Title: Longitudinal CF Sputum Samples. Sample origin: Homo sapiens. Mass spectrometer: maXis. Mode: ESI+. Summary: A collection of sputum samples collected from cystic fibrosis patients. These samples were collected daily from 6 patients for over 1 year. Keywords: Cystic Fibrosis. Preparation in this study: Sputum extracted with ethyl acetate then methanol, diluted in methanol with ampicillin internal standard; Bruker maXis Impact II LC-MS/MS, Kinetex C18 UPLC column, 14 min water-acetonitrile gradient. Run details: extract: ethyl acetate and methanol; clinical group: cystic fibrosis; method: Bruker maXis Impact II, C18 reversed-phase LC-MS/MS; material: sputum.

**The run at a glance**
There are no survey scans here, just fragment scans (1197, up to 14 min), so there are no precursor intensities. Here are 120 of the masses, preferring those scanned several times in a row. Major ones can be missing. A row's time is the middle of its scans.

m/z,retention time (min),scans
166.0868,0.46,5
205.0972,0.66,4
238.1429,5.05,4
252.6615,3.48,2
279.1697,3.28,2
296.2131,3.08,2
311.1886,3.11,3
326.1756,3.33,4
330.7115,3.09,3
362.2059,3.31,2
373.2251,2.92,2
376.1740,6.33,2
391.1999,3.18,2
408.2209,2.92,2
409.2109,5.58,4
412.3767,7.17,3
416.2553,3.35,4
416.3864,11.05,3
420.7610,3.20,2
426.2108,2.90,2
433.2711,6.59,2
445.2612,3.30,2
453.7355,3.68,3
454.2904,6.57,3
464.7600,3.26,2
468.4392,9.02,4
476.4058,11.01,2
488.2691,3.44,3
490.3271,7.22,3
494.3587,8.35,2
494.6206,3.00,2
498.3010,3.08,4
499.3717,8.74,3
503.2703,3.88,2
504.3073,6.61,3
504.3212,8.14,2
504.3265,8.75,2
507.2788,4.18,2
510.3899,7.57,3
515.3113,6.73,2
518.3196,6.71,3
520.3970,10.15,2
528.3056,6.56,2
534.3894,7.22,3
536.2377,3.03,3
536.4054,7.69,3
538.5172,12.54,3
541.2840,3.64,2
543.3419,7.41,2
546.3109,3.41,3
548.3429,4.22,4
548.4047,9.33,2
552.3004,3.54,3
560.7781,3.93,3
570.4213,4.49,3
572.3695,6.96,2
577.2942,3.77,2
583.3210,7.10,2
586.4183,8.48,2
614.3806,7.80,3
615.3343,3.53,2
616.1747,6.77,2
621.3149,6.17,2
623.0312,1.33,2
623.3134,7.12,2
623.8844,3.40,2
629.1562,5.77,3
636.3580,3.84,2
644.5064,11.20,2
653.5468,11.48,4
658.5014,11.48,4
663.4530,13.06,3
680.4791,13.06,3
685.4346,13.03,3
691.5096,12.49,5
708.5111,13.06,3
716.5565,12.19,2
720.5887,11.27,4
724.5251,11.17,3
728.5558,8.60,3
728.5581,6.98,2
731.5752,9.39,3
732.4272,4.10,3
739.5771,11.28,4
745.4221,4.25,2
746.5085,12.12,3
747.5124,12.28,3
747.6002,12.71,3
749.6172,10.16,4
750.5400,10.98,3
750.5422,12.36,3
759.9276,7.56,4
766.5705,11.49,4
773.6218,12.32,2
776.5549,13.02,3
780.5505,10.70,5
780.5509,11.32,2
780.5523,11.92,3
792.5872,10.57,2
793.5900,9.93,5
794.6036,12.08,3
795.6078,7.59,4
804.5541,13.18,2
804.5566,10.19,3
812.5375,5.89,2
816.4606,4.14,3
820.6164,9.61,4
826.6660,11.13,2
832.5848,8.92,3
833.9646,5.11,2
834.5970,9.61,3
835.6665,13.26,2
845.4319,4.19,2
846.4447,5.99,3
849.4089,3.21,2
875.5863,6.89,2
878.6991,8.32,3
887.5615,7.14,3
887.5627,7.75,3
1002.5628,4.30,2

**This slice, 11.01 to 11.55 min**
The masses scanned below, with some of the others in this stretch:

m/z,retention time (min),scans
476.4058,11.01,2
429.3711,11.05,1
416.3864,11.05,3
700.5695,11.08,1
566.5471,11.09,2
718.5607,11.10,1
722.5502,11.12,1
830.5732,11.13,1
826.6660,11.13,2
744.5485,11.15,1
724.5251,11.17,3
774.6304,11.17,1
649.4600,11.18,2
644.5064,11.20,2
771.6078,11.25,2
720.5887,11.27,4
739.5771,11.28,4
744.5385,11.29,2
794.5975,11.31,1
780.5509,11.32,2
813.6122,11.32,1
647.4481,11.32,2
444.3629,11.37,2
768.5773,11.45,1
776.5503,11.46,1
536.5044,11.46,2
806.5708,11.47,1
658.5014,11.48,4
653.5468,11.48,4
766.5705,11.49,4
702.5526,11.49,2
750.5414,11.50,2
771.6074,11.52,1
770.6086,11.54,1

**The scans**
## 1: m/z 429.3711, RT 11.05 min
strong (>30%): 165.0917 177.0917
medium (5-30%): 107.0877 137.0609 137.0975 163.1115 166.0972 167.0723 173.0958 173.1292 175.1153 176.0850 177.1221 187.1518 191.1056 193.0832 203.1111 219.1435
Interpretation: Ion formula C29H49O2+; adduct and structure open.

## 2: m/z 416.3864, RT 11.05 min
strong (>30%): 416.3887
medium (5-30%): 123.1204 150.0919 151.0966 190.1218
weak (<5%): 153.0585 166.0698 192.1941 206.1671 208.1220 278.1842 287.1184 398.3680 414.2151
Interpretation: Best ion formula, uncertain: C28H50NO+.

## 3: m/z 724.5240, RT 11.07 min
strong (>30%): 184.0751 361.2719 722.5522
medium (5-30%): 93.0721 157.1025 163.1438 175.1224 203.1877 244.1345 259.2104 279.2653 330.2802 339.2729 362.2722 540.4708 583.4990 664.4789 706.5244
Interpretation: Best ion formula, uncertain: C41H75NO7P+. Likely class: Glycerophospholipids.
Assigned peaks:
- 184.0751 C12H10NO+
- 361.2719 C23H37O3+

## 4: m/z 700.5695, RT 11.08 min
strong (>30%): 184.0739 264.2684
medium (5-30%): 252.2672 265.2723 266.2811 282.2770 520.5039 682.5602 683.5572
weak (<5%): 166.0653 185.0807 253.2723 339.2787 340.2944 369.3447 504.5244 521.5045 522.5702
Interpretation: Fragments are those of a hexosylceramide. Mass fits HexCer 18:1;O2/16:0, C40H77NO8, as [M+H]+. Double-bond positions are not determined.
Assigned peaks:
- 252.2672 C17H34N+
- 264.2684 C18H34N+
- 282.2770 C18H36NO+
- 682.5602 C40H76NO7+ loss of H2O

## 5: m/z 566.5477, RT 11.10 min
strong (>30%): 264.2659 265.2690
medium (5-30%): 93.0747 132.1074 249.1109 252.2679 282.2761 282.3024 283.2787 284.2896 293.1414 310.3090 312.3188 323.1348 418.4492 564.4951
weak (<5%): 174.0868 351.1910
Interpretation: Level 3: Cer 18:1;O2/18:0 | C36H71NO3 | [M+H]+.
Assigned peaks:
- 252.2679 C17H34N+
- 310.3090 C20H40NO+

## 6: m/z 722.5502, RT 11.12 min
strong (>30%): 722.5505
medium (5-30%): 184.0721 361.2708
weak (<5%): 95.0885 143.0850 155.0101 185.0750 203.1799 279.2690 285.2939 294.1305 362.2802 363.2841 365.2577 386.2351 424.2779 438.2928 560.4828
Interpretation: Elutes with scan 4, and the two masses fit one molecule, C40H77NO8, as [M+H]+ there and [M+Na]+ here. From this scan alone: Small ions: 143.0850 C11H11+.

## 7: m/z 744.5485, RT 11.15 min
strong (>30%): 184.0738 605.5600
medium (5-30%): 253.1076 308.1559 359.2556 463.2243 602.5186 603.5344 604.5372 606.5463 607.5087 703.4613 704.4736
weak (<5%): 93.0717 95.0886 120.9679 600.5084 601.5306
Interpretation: Best ion formula, uncertain: C41H79NO8P+.
Assigned peaks:
- 120.9679 C2H2O4P+
- 184.0738 C5H15NO4P+
- 253.1076 C13H17O5+
- 359.2556 C23H35O3+
- 600.5084 C35H71NO4P+ loss of C6H8O4
- 601.5306 C36H74O4P+ loss of C5H5NO4
- 603.5344 C39H71O4+ loss of C2H8NO4P
- 606.5463 C38H72NO4+ loss of C3H7O4P

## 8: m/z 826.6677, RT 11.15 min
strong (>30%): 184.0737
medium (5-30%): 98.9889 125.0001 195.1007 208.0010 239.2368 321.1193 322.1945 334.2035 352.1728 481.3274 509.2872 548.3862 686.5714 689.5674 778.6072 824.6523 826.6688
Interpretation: Tentatively the lipid PC O-40:3 (C48H92NO7P, [M+H]+).
Assigned peaks:
- 125.0001 C2H6O4P+
- 184.0737 C5H15NO4P+
- 195.1007 C11H15O3+
- 208.0010 C5H7NO6P+
- 239.2368 C16H31O+
- 481.3274 C24H50O7P+
- 778.6072 C46H85NO6P+
- 826.6688 C48H93NO7P+ precursor

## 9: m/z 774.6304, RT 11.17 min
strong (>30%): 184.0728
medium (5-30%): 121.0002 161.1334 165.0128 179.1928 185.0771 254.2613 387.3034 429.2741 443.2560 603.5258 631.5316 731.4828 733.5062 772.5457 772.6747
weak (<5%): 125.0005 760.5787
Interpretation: ether phosphatidylcholine; PC O-36:1; C44H88NO7P; [M+H]+.
Assigned peaks:
- 184.0728 C5H15NO4P+

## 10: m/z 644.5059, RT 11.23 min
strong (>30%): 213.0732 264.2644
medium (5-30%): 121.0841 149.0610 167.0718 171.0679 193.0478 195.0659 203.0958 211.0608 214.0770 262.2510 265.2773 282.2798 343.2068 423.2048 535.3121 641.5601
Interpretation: Best ion formula, uncertain: C36H70NO8+. This scan alone may not settle the call. Much of the strong signal is not assigned to this ion.

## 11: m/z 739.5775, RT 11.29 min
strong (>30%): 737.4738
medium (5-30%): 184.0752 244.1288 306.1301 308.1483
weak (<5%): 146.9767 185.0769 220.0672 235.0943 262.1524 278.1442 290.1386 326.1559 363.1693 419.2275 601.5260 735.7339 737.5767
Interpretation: Best ion formula, uncertain: C40H80N2NaO8+. This ion alone may not settle the call.

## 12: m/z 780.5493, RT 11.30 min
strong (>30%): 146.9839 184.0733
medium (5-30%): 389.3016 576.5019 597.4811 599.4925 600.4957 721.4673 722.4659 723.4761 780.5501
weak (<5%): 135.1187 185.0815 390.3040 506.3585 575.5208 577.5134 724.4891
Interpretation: Best ion formula, uncertain: C42H80NNaO8P+.
Assigned peaks:
- 146.9839 C4H4O4P+
- 389.3016 C23H42NaO3+
- 723.4761 C38H71NNaO8P+•
- 724.4891 C38H72NNaO8P+ loss of C4H8
- 780.5501 C42H80NNaO8P+ precursor

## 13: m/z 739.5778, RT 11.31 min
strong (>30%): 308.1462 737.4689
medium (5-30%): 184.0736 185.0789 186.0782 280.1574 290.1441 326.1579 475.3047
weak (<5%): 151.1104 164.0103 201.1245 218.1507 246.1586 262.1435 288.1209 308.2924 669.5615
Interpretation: Best ion formula, uncertain: C40H80N2NaO8+. This ion alone may not settle the call.

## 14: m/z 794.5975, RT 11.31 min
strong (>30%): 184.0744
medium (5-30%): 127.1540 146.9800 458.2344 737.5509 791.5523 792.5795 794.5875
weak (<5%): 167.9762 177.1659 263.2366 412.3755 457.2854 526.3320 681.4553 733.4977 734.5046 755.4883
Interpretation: Best ion formula, uncertain: C46H83NO7P+. What was isolated is the M+2 isotope of that ion.

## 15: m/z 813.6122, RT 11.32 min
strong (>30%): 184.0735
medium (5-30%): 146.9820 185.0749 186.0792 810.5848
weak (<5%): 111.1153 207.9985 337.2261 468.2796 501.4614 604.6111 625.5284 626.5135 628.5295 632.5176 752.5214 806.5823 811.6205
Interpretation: Tentatively the lipid PC 38:3 (C46H86NO8P, [M+H]+). What was isolated is the M+1 isotope of that ion.

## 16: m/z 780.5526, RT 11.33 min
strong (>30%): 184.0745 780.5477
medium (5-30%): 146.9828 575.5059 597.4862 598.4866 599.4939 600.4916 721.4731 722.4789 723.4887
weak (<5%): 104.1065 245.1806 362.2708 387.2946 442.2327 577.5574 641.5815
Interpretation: Best ion formula, uncertain: C42H80NNaO8P+.
Assigned peaks:
- 146.9828 C4H4O4P+
- 600.4916 C36H67NNaO4+ loss of C6H13O4P
- 721.4731 C39H71NaO8P+ loss of C3H9N
- 723.4887 C39H73NaO8P+ loss of C3H7N
- 780.5477 C42H80NNaO8P+ precursor

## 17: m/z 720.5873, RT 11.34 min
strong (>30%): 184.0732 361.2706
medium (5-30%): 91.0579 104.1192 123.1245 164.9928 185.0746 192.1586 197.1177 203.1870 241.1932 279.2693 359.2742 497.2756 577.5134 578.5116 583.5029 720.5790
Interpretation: [M+H]+ of PC O-32:0, C40H82NO7P (rule-based lipid annotation). Sum composition; the individual chains are not resolved.
Assigned peaks:
- 184.0732 C5H15NO4P+
- 192.1586 C9H22NO3+
- 197.1177 C11H17O3+
- 241.1932 C18H25+
- 359.2742 C27H35+

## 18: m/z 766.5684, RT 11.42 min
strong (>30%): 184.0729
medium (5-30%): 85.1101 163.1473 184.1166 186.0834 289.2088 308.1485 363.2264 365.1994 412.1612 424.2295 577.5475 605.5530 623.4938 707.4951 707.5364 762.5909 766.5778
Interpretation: Best ion formula, uncertain: C44H81NO7P+.
Assigned peaks:
- 163.1473 C12H19+
- 184.0729 C5H15NO4P+
- 412.1612 C20H29O7P+•
- 605.5530 C42H71NO+•
- 707.5364 C42H76O6P+ loss of C2H5NO
- 766.5778 C44H81NO7P+ precursor

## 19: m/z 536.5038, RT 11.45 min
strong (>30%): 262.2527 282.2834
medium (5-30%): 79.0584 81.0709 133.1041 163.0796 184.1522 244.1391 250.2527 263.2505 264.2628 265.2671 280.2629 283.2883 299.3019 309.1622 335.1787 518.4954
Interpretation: Tentatively the lipid Cer 34:2;O2 (C34H65NO3, [M+H]+).
Assigned peaks:
- 250.2527 C17H32N+
- 262.2527 C18H32N+
- 280.2629 C18H34NO+

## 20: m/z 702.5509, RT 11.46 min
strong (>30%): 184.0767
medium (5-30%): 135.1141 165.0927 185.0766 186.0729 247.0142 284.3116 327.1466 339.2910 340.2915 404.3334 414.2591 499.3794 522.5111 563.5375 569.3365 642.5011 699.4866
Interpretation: Best ion formula, uncertain: C38H77N3O6P+.

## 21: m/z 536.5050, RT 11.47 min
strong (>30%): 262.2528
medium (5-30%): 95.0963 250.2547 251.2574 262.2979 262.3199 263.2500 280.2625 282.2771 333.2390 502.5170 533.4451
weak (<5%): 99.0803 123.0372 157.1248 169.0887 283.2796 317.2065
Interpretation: Tentatively the lipid Cer 34:2;O2 (C34H65NO3, [M+H]+). This scan alone may not settle the call.
Assigned peaks:
- 99.0803 C6H11O+
- 262.2528 C18H32N+
- 280.2625 C18H34NO+
- 282.2771 C18H36NO+

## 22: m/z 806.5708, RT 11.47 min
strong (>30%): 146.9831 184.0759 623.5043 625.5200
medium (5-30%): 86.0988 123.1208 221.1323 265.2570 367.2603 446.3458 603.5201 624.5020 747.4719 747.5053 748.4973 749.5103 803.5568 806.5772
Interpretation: Likely formula C46H80NO8P ([M+H]+, ion C46H81NO8P+). This scan alone may not settle the call.
Assigned peaks:
- 146.9831 C4H4O4P+
- 184.0759 C12H10NO+
- 221.1323 C17H17+
- 749.5103 C43H74O8P+ loss of C3H7N

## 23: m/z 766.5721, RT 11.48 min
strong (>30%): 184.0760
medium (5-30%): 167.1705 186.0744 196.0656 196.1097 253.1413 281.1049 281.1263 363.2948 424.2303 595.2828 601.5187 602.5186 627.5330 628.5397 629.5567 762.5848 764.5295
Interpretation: Best ion formula, uncertain: C44H81NO7P+.
Assigned peaks:
- 184.0760 C12H10NO+
- 196.1097 C7H19NO3P+
- 253.1413 C14H21O4+
- 601.5187 C39H69O4+ loss of C5H12NO3P
- 627.5330 C41H71O4+ loss of C3H10NO3P
- 628.5397 C37H75NO4P+ loss of C7H6O3

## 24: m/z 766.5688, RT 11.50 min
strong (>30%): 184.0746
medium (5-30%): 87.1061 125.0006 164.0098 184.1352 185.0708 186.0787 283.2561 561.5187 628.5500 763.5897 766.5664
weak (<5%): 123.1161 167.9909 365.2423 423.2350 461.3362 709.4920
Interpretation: Best ion formula, uncertain: C44H81NO7P+. Likely class: Glycerophospholipids.
Assigned peaks:
- 123.1161 C9H15+
- 164.0098 C4H7NO4P+
- 184.0746 C12H10NO+
- 365.2423 C18H38O5P+
- 461.3362 C25H50O5P+
- 766.5664 C44H81NO7P+ precursor

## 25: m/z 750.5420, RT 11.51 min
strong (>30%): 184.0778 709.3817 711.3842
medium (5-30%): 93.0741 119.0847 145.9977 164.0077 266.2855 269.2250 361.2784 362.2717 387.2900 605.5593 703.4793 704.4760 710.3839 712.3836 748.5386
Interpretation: Best ion formula, uncertain: C43H77NO7P+. Much of the strong signal is not assigned to this ion.

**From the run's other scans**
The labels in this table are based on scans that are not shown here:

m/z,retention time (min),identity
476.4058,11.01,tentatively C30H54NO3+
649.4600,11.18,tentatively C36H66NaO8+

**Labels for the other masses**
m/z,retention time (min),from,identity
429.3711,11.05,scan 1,probably C29H49O2+
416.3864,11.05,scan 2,tentatively C28H50NO+
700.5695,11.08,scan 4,"HexCer 18:1;O2/16:0, C40H77NO8 [M+H]+"
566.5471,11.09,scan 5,"Cer 18:1;O2/18:0, C36H71NO3 [M+H]+"
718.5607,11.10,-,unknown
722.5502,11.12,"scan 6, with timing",probably [M+Na]+ of the molecule that gives 700.5695 (HexCer 18:1;O2/16:0)
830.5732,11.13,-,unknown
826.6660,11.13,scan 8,"tentatively PC O-40:3, C48H92NO7P [M+H]+"
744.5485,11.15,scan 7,tentatively C41H79NO8P+
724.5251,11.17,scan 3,tentatively C41H75NO7P+
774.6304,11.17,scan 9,"PC O-36:1, C44H88NO7P [M+H]+"
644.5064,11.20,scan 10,tentatively C36H70NO8+ (the spectrum may be mixed)
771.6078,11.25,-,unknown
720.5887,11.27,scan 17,"PC O-32:0, C40H82NO7P [M+H]+"
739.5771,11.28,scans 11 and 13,tentatively C40H80N2NaO8+
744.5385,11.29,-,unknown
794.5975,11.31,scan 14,perhaps an isotope peak of C46H83NO7P+
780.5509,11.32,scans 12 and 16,tentatively C42H80NNaO8P+
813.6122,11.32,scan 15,perhaps an isotope peak of C46H87NO8P+
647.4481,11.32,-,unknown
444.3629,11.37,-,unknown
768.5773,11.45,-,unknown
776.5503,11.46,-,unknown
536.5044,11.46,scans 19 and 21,"tentatively Cer 34:2;O2, C34H65NO3 [M+H]+"
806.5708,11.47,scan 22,probably C46H80NO8P [M+H]+
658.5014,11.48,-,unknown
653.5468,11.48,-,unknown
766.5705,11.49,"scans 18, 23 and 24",tentatively C44H81NO7P+
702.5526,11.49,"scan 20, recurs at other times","tentatively C38H77N3O6P+ (perhaps background, or a peak's tail)"
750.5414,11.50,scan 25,tentatively C43H77NO7P+ (the spectrum may be mixed)
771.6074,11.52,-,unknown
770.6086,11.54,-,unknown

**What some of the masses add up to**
- At 11.08 min, 2 masses probably come from one molecule, HexCer 18:1;O2/16:0 (C40H77NO8): 700.5695 [M+H]+ and 722.5502 [M+Na]+.